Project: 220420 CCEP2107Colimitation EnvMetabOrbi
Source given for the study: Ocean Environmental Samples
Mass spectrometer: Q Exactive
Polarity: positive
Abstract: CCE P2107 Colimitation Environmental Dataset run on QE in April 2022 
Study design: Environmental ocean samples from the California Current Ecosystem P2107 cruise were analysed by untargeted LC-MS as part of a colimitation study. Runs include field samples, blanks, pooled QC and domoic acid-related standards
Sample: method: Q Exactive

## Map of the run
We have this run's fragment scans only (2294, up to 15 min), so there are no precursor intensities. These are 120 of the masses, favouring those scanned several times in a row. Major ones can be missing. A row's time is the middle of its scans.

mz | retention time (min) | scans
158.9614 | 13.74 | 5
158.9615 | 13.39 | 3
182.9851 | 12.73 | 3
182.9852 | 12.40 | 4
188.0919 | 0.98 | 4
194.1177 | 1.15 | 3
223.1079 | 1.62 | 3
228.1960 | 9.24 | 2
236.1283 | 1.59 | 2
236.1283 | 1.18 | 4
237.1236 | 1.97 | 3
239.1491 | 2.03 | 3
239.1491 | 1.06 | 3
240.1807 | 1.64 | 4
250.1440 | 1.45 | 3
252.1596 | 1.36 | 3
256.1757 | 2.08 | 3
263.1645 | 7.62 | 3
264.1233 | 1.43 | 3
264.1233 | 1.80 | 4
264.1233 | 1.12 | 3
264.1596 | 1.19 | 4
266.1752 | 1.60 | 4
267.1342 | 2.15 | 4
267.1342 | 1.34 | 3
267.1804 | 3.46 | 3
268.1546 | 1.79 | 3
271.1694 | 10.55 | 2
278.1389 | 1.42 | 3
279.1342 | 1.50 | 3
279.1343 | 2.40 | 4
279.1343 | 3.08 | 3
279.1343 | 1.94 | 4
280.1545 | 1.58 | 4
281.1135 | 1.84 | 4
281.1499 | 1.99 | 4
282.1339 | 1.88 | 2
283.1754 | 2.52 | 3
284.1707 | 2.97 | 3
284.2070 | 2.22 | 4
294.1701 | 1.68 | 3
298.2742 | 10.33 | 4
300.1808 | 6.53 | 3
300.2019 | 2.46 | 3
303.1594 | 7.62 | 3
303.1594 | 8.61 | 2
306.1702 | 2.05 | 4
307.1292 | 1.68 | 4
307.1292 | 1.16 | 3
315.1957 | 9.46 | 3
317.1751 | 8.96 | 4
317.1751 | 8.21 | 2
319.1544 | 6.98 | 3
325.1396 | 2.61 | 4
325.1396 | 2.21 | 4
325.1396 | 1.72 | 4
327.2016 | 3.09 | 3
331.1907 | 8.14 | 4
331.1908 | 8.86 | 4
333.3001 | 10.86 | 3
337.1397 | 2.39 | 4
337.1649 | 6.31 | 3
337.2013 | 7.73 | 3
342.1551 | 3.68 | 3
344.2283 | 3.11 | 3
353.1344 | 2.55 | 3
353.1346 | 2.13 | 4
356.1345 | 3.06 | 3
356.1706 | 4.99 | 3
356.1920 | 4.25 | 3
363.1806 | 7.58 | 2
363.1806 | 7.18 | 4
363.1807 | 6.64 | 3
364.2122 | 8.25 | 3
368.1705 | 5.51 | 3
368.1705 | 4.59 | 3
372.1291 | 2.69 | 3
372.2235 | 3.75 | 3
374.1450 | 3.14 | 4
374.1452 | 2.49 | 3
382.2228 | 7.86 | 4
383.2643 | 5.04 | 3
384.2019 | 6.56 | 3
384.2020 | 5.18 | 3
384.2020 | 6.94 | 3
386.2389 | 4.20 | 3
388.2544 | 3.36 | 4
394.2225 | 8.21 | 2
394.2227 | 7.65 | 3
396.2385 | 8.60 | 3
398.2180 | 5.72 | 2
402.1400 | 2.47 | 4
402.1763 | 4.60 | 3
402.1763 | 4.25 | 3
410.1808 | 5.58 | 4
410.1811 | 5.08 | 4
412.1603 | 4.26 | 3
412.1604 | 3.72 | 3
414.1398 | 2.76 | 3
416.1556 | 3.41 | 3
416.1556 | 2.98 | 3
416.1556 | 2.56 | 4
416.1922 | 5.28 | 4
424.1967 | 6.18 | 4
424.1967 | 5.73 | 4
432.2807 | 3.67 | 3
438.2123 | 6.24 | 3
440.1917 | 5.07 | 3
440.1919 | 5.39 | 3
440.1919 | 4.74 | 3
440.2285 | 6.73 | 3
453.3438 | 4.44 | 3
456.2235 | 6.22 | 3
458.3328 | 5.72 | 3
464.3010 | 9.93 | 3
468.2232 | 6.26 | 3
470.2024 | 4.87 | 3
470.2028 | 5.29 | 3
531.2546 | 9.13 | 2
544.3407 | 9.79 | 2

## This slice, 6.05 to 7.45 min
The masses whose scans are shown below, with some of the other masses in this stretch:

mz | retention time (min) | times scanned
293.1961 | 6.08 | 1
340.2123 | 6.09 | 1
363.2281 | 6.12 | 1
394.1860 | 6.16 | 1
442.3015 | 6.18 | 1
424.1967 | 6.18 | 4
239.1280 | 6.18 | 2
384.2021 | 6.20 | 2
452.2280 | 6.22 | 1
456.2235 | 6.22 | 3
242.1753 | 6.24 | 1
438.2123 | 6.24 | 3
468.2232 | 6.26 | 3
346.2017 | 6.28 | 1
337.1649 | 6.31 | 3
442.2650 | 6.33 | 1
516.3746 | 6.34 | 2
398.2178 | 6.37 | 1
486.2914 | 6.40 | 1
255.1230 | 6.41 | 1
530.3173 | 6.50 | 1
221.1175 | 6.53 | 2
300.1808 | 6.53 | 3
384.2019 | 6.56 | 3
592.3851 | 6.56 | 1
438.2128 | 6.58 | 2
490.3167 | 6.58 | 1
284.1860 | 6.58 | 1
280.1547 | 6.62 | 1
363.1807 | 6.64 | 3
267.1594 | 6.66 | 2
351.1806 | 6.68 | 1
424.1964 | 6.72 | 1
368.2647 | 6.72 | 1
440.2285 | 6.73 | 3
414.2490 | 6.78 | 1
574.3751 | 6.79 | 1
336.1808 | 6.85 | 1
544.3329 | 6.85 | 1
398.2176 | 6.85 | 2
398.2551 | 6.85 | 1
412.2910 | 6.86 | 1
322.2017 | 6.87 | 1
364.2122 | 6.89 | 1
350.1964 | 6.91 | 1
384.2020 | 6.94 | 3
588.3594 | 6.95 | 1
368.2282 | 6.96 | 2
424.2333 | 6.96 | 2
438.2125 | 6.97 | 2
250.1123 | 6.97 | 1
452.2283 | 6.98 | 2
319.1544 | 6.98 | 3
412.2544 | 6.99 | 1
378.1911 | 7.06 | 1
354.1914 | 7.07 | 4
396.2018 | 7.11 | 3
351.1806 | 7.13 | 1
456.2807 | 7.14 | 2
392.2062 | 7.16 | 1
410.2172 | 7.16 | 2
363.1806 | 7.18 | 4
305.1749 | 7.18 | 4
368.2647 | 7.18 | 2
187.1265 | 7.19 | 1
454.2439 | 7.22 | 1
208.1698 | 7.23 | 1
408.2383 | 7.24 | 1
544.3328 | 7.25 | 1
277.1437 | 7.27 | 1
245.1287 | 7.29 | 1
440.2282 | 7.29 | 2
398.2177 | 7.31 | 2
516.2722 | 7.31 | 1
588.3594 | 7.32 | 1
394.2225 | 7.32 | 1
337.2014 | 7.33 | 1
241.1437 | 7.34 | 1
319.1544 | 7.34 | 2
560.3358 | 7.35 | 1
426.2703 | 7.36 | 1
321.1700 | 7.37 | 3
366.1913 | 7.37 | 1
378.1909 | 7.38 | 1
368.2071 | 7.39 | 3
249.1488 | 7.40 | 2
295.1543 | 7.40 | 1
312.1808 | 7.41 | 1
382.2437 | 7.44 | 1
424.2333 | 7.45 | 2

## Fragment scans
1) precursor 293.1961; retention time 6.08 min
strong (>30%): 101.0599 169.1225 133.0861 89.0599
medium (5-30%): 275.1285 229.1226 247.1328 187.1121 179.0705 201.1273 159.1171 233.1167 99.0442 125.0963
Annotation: Ion C14H29O6+, likely [M+H]+ of C14H28O6; structure open. (p = 0.98).
Peak formulas, by exact mass:
  159.1171 C12H15+
  133.0861 C6H13O3+ (loss of C8H16O3)
  125.0963 C8H13O+
  101.0599 C5H9O2+ (loss of C9H20O4)
  99.0442 C5H7O2+
  89.0599 C4H9O2+

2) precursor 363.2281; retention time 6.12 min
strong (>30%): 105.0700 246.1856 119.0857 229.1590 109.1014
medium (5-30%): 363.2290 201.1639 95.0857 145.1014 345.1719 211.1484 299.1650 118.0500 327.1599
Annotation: The ion is C20H31N2O4+. (p = 0.97).
Peak formulas, by exact mass:
  363.2290 C20H31N2O4+ precursor
  299.1650 C19H23O3+
  246.1856 C16H24NO+ (loss of C4H7NO3)
  229.1590 C16H21O+ (loss of C4H10N2O3)
  211.1484 C16H19+ (loss of C4H12N2O4)
  201.1639 C15H21+ (loss of C5H10N2O4)
  145.1014 C11H13+
  119.0857 C9H11+
  118.0500 C4H8NO3+
  109.1014 C8H13+
  105.0700 C8H9+
  95.0857 C7H11+

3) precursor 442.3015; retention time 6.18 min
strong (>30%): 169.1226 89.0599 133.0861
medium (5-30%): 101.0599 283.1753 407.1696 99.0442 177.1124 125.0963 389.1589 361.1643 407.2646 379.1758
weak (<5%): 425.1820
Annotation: Ion C20H44NO9+, likely [M+NH4]+ of C20H40O9; structure open. This scan alone may not settle the call. (p = 0.90).
Peak formulas, by exact mass:
  407.2646 C20H39O8+ (loss of H2O + NH3)
  283.1753 C12H27O7+ (loss of C8H17NO2)
  177.1124 C8H17O4+
  169.1226 C10H17O2+
  133.0861 C6H13O3+
  125.0963 C8H13O+
  101.0599 C5H9O2+
  99.0442 C5H7O2+
  89.0599 C4H9O2+

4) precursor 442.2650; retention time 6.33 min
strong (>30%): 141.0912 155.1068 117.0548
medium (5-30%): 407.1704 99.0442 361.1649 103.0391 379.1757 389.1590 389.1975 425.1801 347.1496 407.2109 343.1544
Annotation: Ion C19H40NO10+, likely [M+NH4]+ of C19H36O10; structure open. (p = 0.93).
Peak formulas, by exact mass:
  155.1068 C9H15O2+
  141.0912 C8H13O2+
  117.0548 C5H9O3+
  103.0391 C4H7O3+
  99.0442 C5H7O2+

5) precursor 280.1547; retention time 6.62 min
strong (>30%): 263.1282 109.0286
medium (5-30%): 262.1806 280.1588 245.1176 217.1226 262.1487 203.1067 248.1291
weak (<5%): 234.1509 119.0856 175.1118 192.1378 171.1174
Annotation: The ion is C15H22NO4+. (p = 1.00).
Peak formulas, by exact mass:
  263.1282 C15H19O4+ (loss of NH3)
  248.1291 C14H18NO3+ (loss of CH4O)
  245.1176 C15H17O3+ (loss of H2O + NH3)
  217.1226 C14H17O2+ (loss of CH5NO2)
  203.1067 C13H15O2+ (loss of C2H7NO2)
  175.1118 C12H15O+ (loss of C3H7NO3)
  119.0856 C9H11+ (loss of C6H11NO4)
  109.0286 C6H5O2+ (loss of C9H17NO2)

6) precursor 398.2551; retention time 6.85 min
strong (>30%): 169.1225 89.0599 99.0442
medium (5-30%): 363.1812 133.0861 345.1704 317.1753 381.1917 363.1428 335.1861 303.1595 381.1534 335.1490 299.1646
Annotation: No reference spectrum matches. Ranked ion formulas (unconfirmed): C21H36NO6+, score 0.12. Fragments with one fitting formula: 169.1225 C10H17O2+, 133.0861 C6H13O3+, 99.0442 C5H7O2+, 89.0599 C4H9O2+.

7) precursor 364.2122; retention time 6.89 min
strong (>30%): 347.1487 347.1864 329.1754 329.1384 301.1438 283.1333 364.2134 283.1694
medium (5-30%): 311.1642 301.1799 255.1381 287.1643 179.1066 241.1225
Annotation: Ion C20H30NO5+, likely [M+NH4]+ of C20H26O5; structure open. (p = 0.97).
Peak formulas, by exact mass:
  364.2134 C20H30NO5+ precursor
  347.1864 C20H27O5+ (loss of NH3)
  329.1754 C20H25O4+ (loss of H2O + NH3)
  311.1642 C20H23O3+ (loss of 2 H2O + NH3)
  301.1799 C19H25O3+ (loss of CH5NO2)
  301.1438 C18H21O4+
  287.1643 C18H23O3+ (loss of C2H7NO2)
  283.1694 C19H23O2+
  283.1333 C18H19O3+
  255.1381 C17H19O2+
  179.1066 C11H15O2+ (loss of C9H15NO3)

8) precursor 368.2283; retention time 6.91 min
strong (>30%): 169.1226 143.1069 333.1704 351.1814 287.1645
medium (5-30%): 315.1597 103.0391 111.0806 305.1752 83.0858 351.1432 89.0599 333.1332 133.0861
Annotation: Ion C16H34NO8+, likely [M+NH4]+ of C16H30O8; structure open. (p = 0.90).
Peak formulas, by exact mass:
  169.1226 C10H17O2+
  143.1069 C8H15O2+
  133.0861 C6H13O3+
  111.0806 C7H11O+
  103.0391 C4H7O3+
  89.0599 C4H9O2+
  83.0858 C6H11+

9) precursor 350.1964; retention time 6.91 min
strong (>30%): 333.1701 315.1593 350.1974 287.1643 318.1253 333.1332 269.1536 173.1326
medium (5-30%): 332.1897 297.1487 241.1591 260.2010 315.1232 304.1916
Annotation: The ion is C19H28NO5+. (p = 1.00).
Peak formulas, by exact mass:
  350.1974 C19H28NO5+ precursor
  333.1701 C19H25O5+ (loss of NH3)
  315.1593 C19H23O4+ (loss of H2O + NH3)
  304.1916 C18H26NO3+ (loss of CH2O2)
  297.1487 C19H21O3+ (loss of 2 H2O + NH3)
  287.1643 C18H23O3+ (loss of CH5NO2)
  269.1536 C18H21O2+
  260.2010 C17H26NO+ (loss of C2H2O4)
  241.1591 C17H21O+ (loss of C2H7NO4)
  173.1326 C13H17+ (loss of C6H11NO5)

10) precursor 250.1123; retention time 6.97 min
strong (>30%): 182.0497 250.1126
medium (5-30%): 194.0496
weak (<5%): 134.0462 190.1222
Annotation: [M+H]+ of C11H15N5S, probably N-(3-methylbut-2-enyl)-2-methylsulfanyl-7H-purin-6-amine, CSc1nc(NCC=C(C)C)c2[nH]cnc2n1. (p = 0.76).
Peak formulas, by exact mass:
  250.1126 C11H16N5S+ precursor
  194.0496 C7H8N5S+ (loss of C4H8)
  182.0497 C6H8N5S+ (loss of C5H8)
Ranked candidates for C11H15N5S [M+H]+:
  N-(3-methylbut-2-enyl)-2-methylsulfanyl-7H-purin-6-amine, CSc1nc(NCC=C(C)C)c2[nH]cnc2n1 (76%)
  none of these (24%)

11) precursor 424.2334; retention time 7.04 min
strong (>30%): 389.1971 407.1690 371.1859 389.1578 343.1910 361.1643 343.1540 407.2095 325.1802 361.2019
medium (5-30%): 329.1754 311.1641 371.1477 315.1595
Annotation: Ion C22H34NO7+, likely [M+NH4]+ of C22H30O7; structure open. (p = 0.90).
Peak formulas, by exact mass:
  389.1971 C22H29O6+ (loss of H2O + NH3)
  371.1859 C22H27O5+ (loss of 2 H2O + NH3)
  361.2019 C21H29O5+ (loss of CH5NO2)
  361.1643 C20H25O6+
  343.1910 C21H27O4+
  343.1540 C20H23O5+
  329.1754 C20H25O4+
  325.1802 C21H25O3+
  315.1595 C19H23O4+
  311.1641 C20H23O3+

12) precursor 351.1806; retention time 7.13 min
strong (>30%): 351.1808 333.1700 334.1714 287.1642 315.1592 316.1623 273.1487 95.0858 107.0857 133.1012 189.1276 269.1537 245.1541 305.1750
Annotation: Ion C19H27O6+, likely [M+H]+ of C19H26O6; structure open. (p = 0.86).
Peak formulas, by exact mass:
  351.1808 C19H27O6+ precursor
  333.1700 C19H25O5+ (loss of H2O)
  315.1592 C19H23O4+ (loss of 2 H2O)
  305.1750 C18H25O4+ (loss of CH2O2)
  287.1642 C18H23O3+ (loss of CH2O2 + H2O)
  273.1487 C17H21O3+ (loss of C2H6O3)
  269.1537 C18H21O2+
  245.1541 C16H21O2+ (loss of C3H6O4)
  189.1276 C13H17O+ (loss of C6H10O5)
  133.1012 C10H13+
  107.0857 C8H11+
  95.0858 C7H11+

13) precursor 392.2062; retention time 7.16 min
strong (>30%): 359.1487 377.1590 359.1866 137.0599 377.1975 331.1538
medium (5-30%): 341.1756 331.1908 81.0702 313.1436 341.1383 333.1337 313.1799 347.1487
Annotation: Reads as metal adduct ion. (p = 0.56)

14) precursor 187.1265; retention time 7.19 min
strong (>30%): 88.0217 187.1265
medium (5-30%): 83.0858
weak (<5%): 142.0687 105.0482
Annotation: [M+H]+ of C9H18N2S, probably 3-cyclohexyl-1,1-dimethylthiourea, CN(C)C(=S)NC1CCCCC1. (p = 0.76).
Peak formulas, by exact mass:
  187.1265 C9H19N2S+ precursor
  142.0687 C7H12NS+ (loss of C2H7N)
  88.0217 C3H6NS+ (loss of C6H13N)
  83.0858 C6H11+ (loss of C3H8N2S)
Ranked candidates for C9H18N2S [M+H]+:
  3-cyclohexyl-1,1-dimethylthiourea, CN(C)C(=S)NC1CCCCC1 (76%)
  none of these (24%)

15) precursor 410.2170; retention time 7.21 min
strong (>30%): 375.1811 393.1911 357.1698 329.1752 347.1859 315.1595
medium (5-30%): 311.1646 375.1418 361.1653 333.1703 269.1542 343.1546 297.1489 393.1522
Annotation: Ion C21H32NO7+, likely [M+NH4]+ of C21H28O7; structure open. (p = 0.99).
Peak formulas, by exact mass:
  393.1911 C21H29O7+ (loss of NH3)
  375.1811 C21H27O6+ (loss of H2O + NH3)
  361.1653 C20H25O6+
  357.1698 C21H25O5+ (loss of 2 H2O + NH3)
  347.1859 C20H27O5+ (loss of CH5NO2)
  343.1546 C20H23O5+
  333.1703 C19H25O5+ (loss of C2H7NO2)
  329.1752 C20H25O4+
  315.1595 C19H23O4+
  311.1646 C20H23O3+
  297.1489 C19H21O3+
  269.1542 C18H21O2+

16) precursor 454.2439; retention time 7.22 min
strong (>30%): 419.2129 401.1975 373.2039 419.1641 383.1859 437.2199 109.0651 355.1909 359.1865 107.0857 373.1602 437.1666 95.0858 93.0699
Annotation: Ion C23H36NO8+, likely [M+NH4]+ of C23H32O8; structure open. (p = 0.95).
Peak formulas, by exact mass:
  401.1975 C23H29O6+ (loss of 2 H2O + NH3)
  383.1859 C23H27O5+
  359.1865 C21H27O5+
  355.1909 C22H27O4+
  109.0651 C7H9O+
  107.0857 C8H11+
  95.0858 C7H11+
  93.0699 C7H9+

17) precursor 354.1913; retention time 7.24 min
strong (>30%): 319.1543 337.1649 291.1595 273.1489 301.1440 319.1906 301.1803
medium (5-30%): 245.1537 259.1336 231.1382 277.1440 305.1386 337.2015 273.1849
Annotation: Ion C18H28NO6+, likely [M+NH4]+ of C18H24O6; structure open. (p = 0.98).
Peak formulas, by exact mass:
  337.1649 C18H25O6+ (loss of NH3)
  319.1543 C18H23O5+ (loss of H2O + NH3)
  305.1386 C17H21O5+
  301.1440 C18H21O4+ (loss of 2 H2O + NH3)
  291.1595 C17H23O4+ (loss of CH5NO2)
  277.1440 C16H21O4+ (loss of C2H7NO2)
  273.1489 C17H21O3+
  259.1336 C16H19O3+
  245.1537 C16H21O2+ (loss of C2H7NO4)
  231.1382 C15H19O2+ (loss of C3H9NO4)

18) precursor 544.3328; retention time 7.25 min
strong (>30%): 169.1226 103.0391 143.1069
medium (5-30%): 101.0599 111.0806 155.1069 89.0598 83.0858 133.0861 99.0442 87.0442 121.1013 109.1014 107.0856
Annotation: Ion C24H50NO12+, likely [M+NH4]+ of C24H46O12; structure open. This scan alone may not settle the call. (p = 0.92).
Peak formulas, by exact mass:
  169.1226 C10H17O2+
  155.1069 C9H15O2+
  143.1069 C8H15O2+
  133.0861 C6H13O3+
  121.1013 C9H13+
  111.0806 C7H11O+
  109.1014 C8H13+
  107.0856 C8H11+
  103.0391 C4H7O3+
  101.0599 C5H9O2+
  99.0442 C5H7O2+
  89.0598 C4H9O2+
  87.0442 C4H7O2+
  83.0858 C6H11+

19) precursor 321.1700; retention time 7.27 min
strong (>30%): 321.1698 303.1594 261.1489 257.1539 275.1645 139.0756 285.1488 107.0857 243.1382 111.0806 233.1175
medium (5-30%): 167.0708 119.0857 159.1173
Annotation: The ion is C18H25O5+. (p = 1.00).
Peak formulas, by exact mass:
  321.1698 C18H25O5+ precursor
  303.1594 C18H23O4+ (loss of H2O)
  285.1488 C18H21O3+ (loss of 2 H2O)
  275.1645 C17H23O3+ (loss of CH2O2)
  261.1489 C16H21O3+ (loss of C2H4O2)
  257.1539 C17H21O2+ (loss of CH2O2 + H2O)
  243.1382 C16H19O2+ (loss of C2H6O3)
  233.1175 C14H17O3+ (loss of C4H8O2)
  167.0708 C9H11O3+ (loss of C9H14O2)
  159.1173 C12H15+ (loss of C6H10O5)
  139.0756 C8H11O2+ (loss of C10H14O3)
  119.0857 C9H11+
  111.0806 C7H11O+
  107.0857 C8H11+

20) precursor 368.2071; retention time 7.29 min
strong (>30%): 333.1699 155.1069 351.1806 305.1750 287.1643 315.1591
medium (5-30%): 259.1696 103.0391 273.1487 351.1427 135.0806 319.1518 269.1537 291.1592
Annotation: Ion C19H30NO6+, likely [M+NH4]+ of C19H26O6; structure open. (p = 0.99).
Peak formulas, by exact mass:
  351.1806 C19H27O6+ (loss of NH3)
  333.1699 C19H25O5+ (loss of H2O + NH3)
  315.1591 C19H23O4+ (loss of 2 H2O + NH3)
  305.1750 C18H25O4+ (loss of CH5NO2)
  291.1592 C17H23O4+ (loss of C2H7NO2)
  287.1643 C18H23O3+
  273.1487 C17H21O3+
  269.1537 C18H21O2+
  259.1696 C17H23O2+ (loss of C2H7NO4)
  155.1069 C9H15O2+
  135.0806 C9H11O+
  103.0391 C4H7O3+

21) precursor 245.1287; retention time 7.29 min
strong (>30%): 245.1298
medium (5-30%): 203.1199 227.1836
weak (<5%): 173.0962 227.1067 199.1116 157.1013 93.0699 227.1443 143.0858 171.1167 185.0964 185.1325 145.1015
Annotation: Ion formula probably C14H17N2O2+.

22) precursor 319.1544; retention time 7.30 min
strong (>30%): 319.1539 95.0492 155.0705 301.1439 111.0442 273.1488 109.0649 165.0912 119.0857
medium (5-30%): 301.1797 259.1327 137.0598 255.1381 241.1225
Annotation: The ion is C18H23O5+. Possibly formed in the source. (p = 1.00).
Peak formulas, by exact mass:
  319.1539 C18H23O5+ precursor
  301.1439 C18H21O4+ (loss of H2O)
  273.1488 C17H21O3+ (loss of CH2O2)
  259.1327 C16H19O3+ (loss of C2H4O2)
  255.1381 C17H19O2+ (loss of CH2O2 + H2O)
  241.1225 C16H17O2+ (loss of C2H6O3)
  165.0912 C10H13O2+ (loss of C8H10O3)
  155.0705 C8H11O3+ (loss of C10H12O2)
  137.0598 C8H9O2+ (loss of C10H14O3)
  119.0857 C9H11+
  111.0442 C6H7O2+
  109.0649 C7H9O+
  95.0492 C6H7O+

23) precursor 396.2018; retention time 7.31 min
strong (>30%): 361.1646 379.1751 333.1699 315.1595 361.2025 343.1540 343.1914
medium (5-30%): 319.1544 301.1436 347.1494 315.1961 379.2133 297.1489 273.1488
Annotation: Ion C20H30NO7+, likely [M+NH4]+ of C20H26O7; structure open. (p = 0.98).
Peak formulas, by exact mass:
  379.1751 C20H27O7+ (loss of NH3)
  361.1646 C20H25O6+ (loss of H2O + NH3)
  347.1494 C19H23O6+
  343.1540 C20H23O5+ (loss of 2 H2O + NH3)
  333.1699 C19H25O5+ (loss of CH5NO2)
  319.1544 C18H23O5+ (loss of C2H7NO2)
  315.1595 C19H23O4+
  301.1436 C18H21O4+
  297.1489 C19H21O3+
  273.1488 C17H21O3+ (loss of C3H9NO4)

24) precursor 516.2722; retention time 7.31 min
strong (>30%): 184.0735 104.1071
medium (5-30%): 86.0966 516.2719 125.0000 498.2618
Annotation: A weak lead: LPC 17:5;O, C25H42NO8P, [M+H]+. (p = 0.75).
Peak formulas, by exact mass:
  516.2719 C25H43NO8P+ precursor
  498.2618 C25H41NO7P+ (loss of H2O)
  184.0735 C5H15NO4P+
  125.0000 C2H6O4P+
  104.1071 C5H14NO+
  86.0966 C5H12N+

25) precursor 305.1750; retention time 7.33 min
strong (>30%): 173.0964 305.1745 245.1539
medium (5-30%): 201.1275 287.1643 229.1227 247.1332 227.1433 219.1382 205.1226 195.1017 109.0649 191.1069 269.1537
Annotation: The ion is C18H25O4+. (p = 1.00).
Peak formulas, by exact mass:
  305.1745 C18H25O4+ precursor
  287.1643 C18H23O3+ (loss of H2O)
  269.1537 C18H21O2+ (loss of 2 H2O)
  247.1332 C15H19O3+ (loss of C3H6O)
  245.1539 C16H21O2+ (loss of C2H4O2)
  229.1227 C15H17O2+ (loss of C3H8O2)
  227.1433 C16H19O+ (loss of C2H6O3)
  219.1382 C14H19O2+ (loss of C4H6O2)
  205.1226 C13H17O2+ (loss of C5H8O2)
  201.1275 C14H17O+ (loss of C4H8O3)
  195.1017 C11H15O3+ (loss of C7H10O)
  191.1069 C12H15O2+ (loss of C6H10O2)
  173.0964 C12H13O+ (loss of C6H12O3)
  109.0649 C7H9O+ (loss of C11H16O3)

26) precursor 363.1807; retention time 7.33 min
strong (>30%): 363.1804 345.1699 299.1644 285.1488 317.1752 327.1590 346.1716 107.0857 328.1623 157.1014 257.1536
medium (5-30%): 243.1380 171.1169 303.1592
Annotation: The ion is C20H27O6+. (p = 1.00).
Peak formulas, by exact mass:
  363.1804 C20H27O6+ precursor
  345.1699 C20H25O5+ (loss of H2O)
  327.1590 C20H23O4+ (loss of 2 H2O)
  317.1752 C19H25O4+ (loss of CH2O2)
  303.1592 C18H23O4+ (loss of C2H4O2)
  299.1644 C19H23O3+ (loss of CH2O2 + H2O)
  285.1488 C18H21O3+ (loss of C2H6O3)
  257.1536 C17H21O2+ (loss of C3H6O4)
  243.1380 C16H19O2+ (loss of C4H8O4)
  171.1169 C13H15+ (loss of C7H12O6)
  157.1014 C12H13+
  107.0857 C8H11+

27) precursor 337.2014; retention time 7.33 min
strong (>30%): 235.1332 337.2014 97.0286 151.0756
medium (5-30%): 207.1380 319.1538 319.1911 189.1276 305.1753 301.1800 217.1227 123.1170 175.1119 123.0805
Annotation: The ion is C19H29O5+. (p = 1.00).
Peak formulas, by exact mass:
  337.2014 C19H29O5+ precursor
  319.1911 C19H27O4+ (loss of H2O)
  305.1753 C18H25O4+ (loss of CH4O)
  301.1800 C19H25O3+ (loss of 2 H2O)
  235.1332 C14H19O3+ (loss of C5H10O2)
  217.1227 C14H17O2+ (loss of C5H12O3)
  207.1380 C13H19O2+ (loss of C6H10O3)
  189.1276 C13H17O+ (loss of C6H12O4)
  175.1119 C12H15O+ (loss of C7H14O4)
  151.0756 C9H11O2+ (loss of C10H18O3)
  123.1170 C9H15+
  123.0805 C8H11O+
  97.0286 C5H5O2+

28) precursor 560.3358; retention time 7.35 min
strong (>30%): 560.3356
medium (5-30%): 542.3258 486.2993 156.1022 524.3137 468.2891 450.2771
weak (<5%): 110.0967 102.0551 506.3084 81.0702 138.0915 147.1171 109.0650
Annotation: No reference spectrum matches. Ranked ion formulas (unconfirmed): C28H51NO8P+, score 0.86; C33H47NNaO5+, score 0.14. Top candidate: [M+H]+ of C28H50NO8P. Assuming C28H51NO8P+: fragments: 542.3258 C28H49NO7P+, 524.3137 C28H47NO6P+, 486.2993 C25H45NO6P+, 468.2891 C25H43NO5P+, 450.2771 C25H41NO4P+, 156.1022 C8H14NO2+, 147.1171 C11H15+, 138.0915 C8H12NO+, 110.0967 C7H12N+, 109.0650 C7H9O+, 102.0551 C4H8NO2+, 81.0702 C6H9+. Neutral losses: H2O to 542.3258.

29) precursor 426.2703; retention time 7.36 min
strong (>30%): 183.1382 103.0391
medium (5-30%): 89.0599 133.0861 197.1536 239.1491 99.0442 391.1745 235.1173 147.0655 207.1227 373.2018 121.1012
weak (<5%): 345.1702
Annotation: Ion C19H40NO9+, likely [M+NH4]+ of C19H36O9; structure open. (p = 0.75).
Peak formulas, by exact mass:
  239.1491 C10H23O6+ (loss of C9H17NO3)
  235.1173 C10H19O6+ (loss of C9H21NO3)
  207.1227 C9H19O5+
  197.1536 C12H21O2+
  183.1382 C11H19O2+
  147.0655 C6H11O4+
  133.0861 C6H13O3+
  121.1012 C9H13+
  103.0391 C4H7O3+
  99.0442 C5H7O2+
  89.0599 C4H9O2+

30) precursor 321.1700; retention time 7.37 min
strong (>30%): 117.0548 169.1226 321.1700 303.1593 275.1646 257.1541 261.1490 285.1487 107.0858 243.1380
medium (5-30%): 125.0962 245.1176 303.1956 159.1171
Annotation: Ion C18H25O5+, likely [M+H]+ of C18H24O5; structure open. (p = 0.85).
Peak formulas, by exact mass:
  321.1700 C18H25O5+ precursor
  303.1593 C18H23O4+ (loss of H2O)
  285.1487 C18H21O3+ (loss of 2 H2O)
  275.1646 C17H23O3+ (loss of CH2O2)
  261.1490 C16H21O3+ (loss of C2H4O2)
  257.1541 C17H21O2+ (loss of CH2O2 + H2O)
  245.1176 C15H17O3+ (loss of C3H8O2)
  243.1380 C16H19O2+ (loss of C2H6O3)
  169.1226 C10H17O2+ (loss of C8H8O3)
  159.1171 C12H15+ (loss of C6H10O5)
  125.0962 C8H13O+ (loss of C10H12O4)
  117.0548 C5H9O3+
  107.0858 C8H11+

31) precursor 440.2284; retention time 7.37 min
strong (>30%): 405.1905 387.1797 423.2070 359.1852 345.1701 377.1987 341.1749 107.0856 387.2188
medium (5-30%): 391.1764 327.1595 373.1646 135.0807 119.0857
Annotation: Ion C22H34NO8+, likely [M+NH4]+ of C22H30O8; structure open. (p = 0.96).
Peak formulas, by exact mass:
  405.1905 C22H29O7+ (loss of H2O + NH3)
  391.1764 C21H27O7+
  387.1797 C22H27O6+ (loss of 2 H2O + NH3)
  373.1646 C21H25O6+
  359.1852 C21H27O5+
  345.1701 C20H25O5+
  341.1749 C21H25O4+
  327.1595 C20H23O4+
  135.0807 C9H11O+
  119.0857 C9H11+
  107.0856 C8H11+

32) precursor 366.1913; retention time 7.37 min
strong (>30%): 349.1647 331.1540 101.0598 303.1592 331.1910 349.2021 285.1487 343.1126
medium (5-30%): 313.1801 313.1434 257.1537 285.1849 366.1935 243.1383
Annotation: Ion C19H28NO6+, likely [M+NH4]+ of C19H24O6; structure open. (p = 0.95).
Peak formulas, by exact mass:
  366.1935 C19H28NO6+ precursor
  349.1647 C19H25O6+ (loss of NH3)
  331.1540 C19H23O5+ (loss of H2O + NH3)
  313.1434 C19H21O4+ (loss of 2 H2O + NH3)
  303.1592 C18H23O4+ (loss of CH5NO2)
  285.1487 C18H21O3+
  257.1537 C17H21O2+ (loss of C2H7NO4)
  243.1383 C16H19O2+ (loss of C3H9NO4)
  101.0598 C5H9O2+

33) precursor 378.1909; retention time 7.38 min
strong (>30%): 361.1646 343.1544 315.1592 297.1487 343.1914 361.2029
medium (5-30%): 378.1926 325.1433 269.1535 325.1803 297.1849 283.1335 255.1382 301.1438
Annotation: Ion C20H28NO6+, likely [M+NH4]+ of C20H24O6; structure open. (p = 0.96).
Peak formulas, by exact mass:
  378.1926 C20H28NO6+ precursor
  361.1646 C20H25O6+ (loss of NH3)
  343.1544 C20H23O5+ (loss of H2O + NH3)
  325.1433 C20H21O4+ (loss of 2 H2O + NH3)
  315.1592 C19H23O4+ (loss of CH5NO2)
  301.1438 C18H21O4+ (loss of C2H7NO2)
  297.1487 C19H21O3+
  283.1335 C18H19O3+
  269.1535 C18H21O2+ (loss of C2H7NO4)
  255.1382 C17H19O2+ (loss of C3H9NO4)

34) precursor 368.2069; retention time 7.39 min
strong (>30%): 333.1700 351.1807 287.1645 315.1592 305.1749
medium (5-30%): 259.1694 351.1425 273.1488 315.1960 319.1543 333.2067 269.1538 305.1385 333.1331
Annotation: Ion C19H30NO6+, likely [M+NH4]+ of C19H26O6; structure open. (p = 0.98).
Peak formulas, by exact mass:
  351.1807 C19H27O6+ (loss of NH3)
  333.1700 C19H25O5+ (loss of H2O + NH3)
  319.1543 C18H23O5+
  315.1592 C19H23O4+ (loss of 2 H2O + NH3)
  305.1749 C18H25O4+ (loss of CH5NO2)
  305.1385 C17H21O5+
  287.1645 C18H23O3+
  273.1488 C17H21O3+
  269.1538 C18H21O2+
  259.1694 C17H23O2+ (loss of C2H7NO4)

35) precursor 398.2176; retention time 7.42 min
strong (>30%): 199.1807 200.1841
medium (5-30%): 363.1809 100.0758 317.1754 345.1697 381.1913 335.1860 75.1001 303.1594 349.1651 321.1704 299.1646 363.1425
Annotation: Ion C20H32NO7+, likely [M+NH4]+ of C20H28O7; structure open. Much of the strong signal is not assigned to this ion.

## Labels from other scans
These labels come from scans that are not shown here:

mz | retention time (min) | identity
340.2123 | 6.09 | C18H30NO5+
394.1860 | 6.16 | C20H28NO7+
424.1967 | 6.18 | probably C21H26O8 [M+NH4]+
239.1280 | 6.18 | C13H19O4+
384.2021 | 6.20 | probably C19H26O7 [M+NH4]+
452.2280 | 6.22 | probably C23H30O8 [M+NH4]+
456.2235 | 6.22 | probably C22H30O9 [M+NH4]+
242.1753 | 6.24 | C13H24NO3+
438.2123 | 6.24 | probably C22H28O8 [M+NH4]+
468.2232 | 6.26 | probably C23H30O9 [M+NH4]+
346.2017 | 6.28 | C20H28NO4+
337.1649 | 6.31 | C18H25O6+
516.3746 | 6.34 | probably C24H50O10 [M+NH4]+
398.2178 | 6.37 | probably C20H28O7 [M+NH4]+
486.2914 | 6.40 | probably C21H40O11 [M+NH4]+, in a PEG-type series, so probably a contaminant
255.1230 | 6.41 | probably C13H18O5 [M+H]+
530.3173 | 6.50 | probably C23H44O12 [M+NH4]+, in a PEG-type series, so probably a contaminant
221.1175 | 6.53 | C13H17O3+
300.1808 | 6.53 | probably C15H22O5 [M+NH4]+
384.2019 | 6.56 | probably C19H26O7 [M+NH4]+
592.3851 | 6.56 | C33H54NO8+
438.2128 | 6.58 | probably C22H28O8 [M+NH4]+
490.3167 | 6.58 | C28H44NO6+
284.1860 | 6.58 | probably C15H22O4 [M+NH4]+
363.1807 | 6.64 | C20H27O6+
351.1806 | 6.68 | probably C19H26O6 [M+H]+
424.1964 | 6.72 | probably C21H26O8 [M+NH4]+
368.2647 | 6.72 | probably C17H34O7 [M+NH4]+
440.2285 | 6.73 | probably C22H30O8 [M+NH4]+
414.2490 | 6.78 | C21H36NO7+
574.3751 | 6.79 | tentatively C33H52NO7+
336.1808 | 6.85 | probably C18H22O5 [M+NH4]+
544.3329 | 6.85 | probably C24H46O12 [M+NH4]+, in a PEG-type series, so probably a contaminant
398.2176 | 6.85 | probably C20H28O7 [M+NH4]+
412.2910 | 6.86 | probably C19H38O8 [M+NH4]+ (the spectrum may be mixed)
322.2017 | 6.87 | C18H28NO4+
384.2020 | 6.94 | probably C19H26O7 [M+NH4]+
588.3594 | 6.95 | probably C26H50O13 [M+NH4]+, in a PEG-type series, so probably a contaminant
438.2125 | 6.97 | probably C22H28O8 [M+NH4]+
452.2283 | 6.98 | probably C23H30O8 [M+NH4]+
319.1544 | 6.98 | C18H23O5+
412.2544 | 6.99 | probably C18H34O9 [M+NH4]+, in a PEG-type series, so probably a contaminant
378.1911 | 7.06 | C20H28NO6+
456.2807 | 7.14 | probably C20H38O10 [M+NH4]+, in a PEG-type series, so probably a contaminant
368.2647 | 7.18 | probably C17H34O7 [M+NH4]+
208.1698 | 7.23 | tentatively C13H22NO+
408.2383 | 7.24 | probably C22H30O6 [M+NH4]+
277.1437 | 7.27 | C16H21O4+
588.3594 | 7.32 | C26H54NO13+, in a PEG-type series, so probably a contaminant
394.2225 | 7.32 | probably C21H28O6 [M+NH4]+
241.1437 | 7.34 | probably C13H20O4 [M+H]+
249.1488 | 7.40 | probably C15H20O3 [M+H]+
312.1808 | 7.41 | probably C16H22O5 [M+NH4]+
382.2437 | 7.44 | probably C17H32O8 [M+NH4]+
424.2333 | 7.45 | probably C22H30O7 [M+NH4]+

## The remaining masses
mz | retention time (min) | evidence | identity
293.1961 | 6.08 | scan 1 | probably C14H28O6 [M+H]+
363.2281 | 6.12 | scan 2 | C20H31N2O4+
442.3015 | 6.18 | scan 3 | probably C20H40O9 [M+NH4]+
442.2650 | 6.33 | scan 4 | probably C19H36O10 [M+NH4]+, in a PEG-type series, so probably a contaminant
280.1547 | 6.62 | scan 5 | C15H22NO4+
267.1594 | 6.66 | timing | probably [M+H]+ of the molecule that gives 284.1860 (C15H22O4)
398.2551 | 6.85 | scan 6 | unknown
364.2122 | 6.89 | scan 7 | probably C20H26O5 [M+NH4]+
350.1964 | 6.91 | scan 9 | C19H28NO5+
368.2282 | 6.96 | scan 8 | probably C16H30O8 [M+NH4]+, in a PEG-type series, so probably a contaminant
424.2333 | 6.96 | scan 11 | probably C22H30O7 [M+NH4]+
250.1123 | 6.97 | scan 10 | likely N-(3-methylbut-2-enyl)-2-methylsulfanyl-7H-purin-6-amine, C11H15N5S [M+H]+
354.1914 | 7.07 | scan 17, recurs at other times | probably C18H24O6 [M+NH4]+ (perhaps background, or a peak's tail)
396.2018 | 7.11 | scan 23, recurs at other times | probably C20H26O7 [M+NH4]+ (perhaps background, or a peak's tail)
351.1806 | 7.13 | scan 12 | probably C19H26O6 [M+H]+
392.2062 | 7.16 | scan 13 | probably a metal adduct ion
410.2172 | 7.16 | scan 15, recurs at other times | probably C21H28O7 [M+NH4]+ (perhaps background, or a peak's tail)
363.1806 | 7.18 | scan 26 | C20H27O6+
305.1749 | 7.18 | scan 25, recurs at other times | C18H25O4+ (perhaps background, or a peak's tail)
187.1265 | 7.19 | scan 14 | likely 3-cyclohexyl-1,1-dimethylthiourea, C9H18N2S [M+H]+
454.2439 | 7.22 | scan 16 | probably C23H32O8 [M+NH4]+
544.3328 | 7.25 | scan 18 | probably C24H46O12 [M+NH4]+, in a PEG-type series, so probably a contaminant
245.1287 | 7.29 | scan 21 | tentatively C14H17N2O2+
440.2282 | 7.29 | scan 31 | probably C22H30O8 [M+NH4]+
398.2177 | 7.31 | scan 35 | probably C20H28O7 [M+NH4]+ (the spectrum may be mixed)
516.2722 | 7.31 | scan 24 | tentatively LPC 17:5;O, C25H42NO8P [M+H]+
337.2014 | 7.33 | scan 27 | C19H29O5+
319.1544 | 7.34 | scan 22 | C18H23O5+
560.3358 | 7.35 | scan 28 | unknown
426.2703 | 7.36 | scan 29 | probably C19H36O9 [M+NH4]+
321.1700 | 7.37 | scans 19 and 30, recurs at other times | probably C18H24O5 [M+H]+ (perhaps background, or a peak's tail)
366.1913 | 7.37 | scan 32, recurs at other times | probably C19H24O6 [M+NH4]+ (perhaps background, or a peak's tail)
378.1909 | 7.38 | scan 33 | probably C20H24O6 [M+NH4]+
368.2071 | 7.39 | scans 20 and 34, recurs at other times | probably C19H26O6 [M+NH4]+ (perhaps background, or a peak's tail)
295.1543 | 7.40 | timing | probably [M+H]+ of the molecule that gives 312.1808 (C16H22O5)

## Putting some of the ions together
- At 6.58 min, 2 masses probably come from one molecule, C15H22O4: 284.1860 [M+NH4]+ and 267.1594 [M+H]+.
- At 7.41 min, 2 masses probably come from one molecule, C16H22O5: 312.1808 [M+NH4]+ and 295.1543 [M+H]+.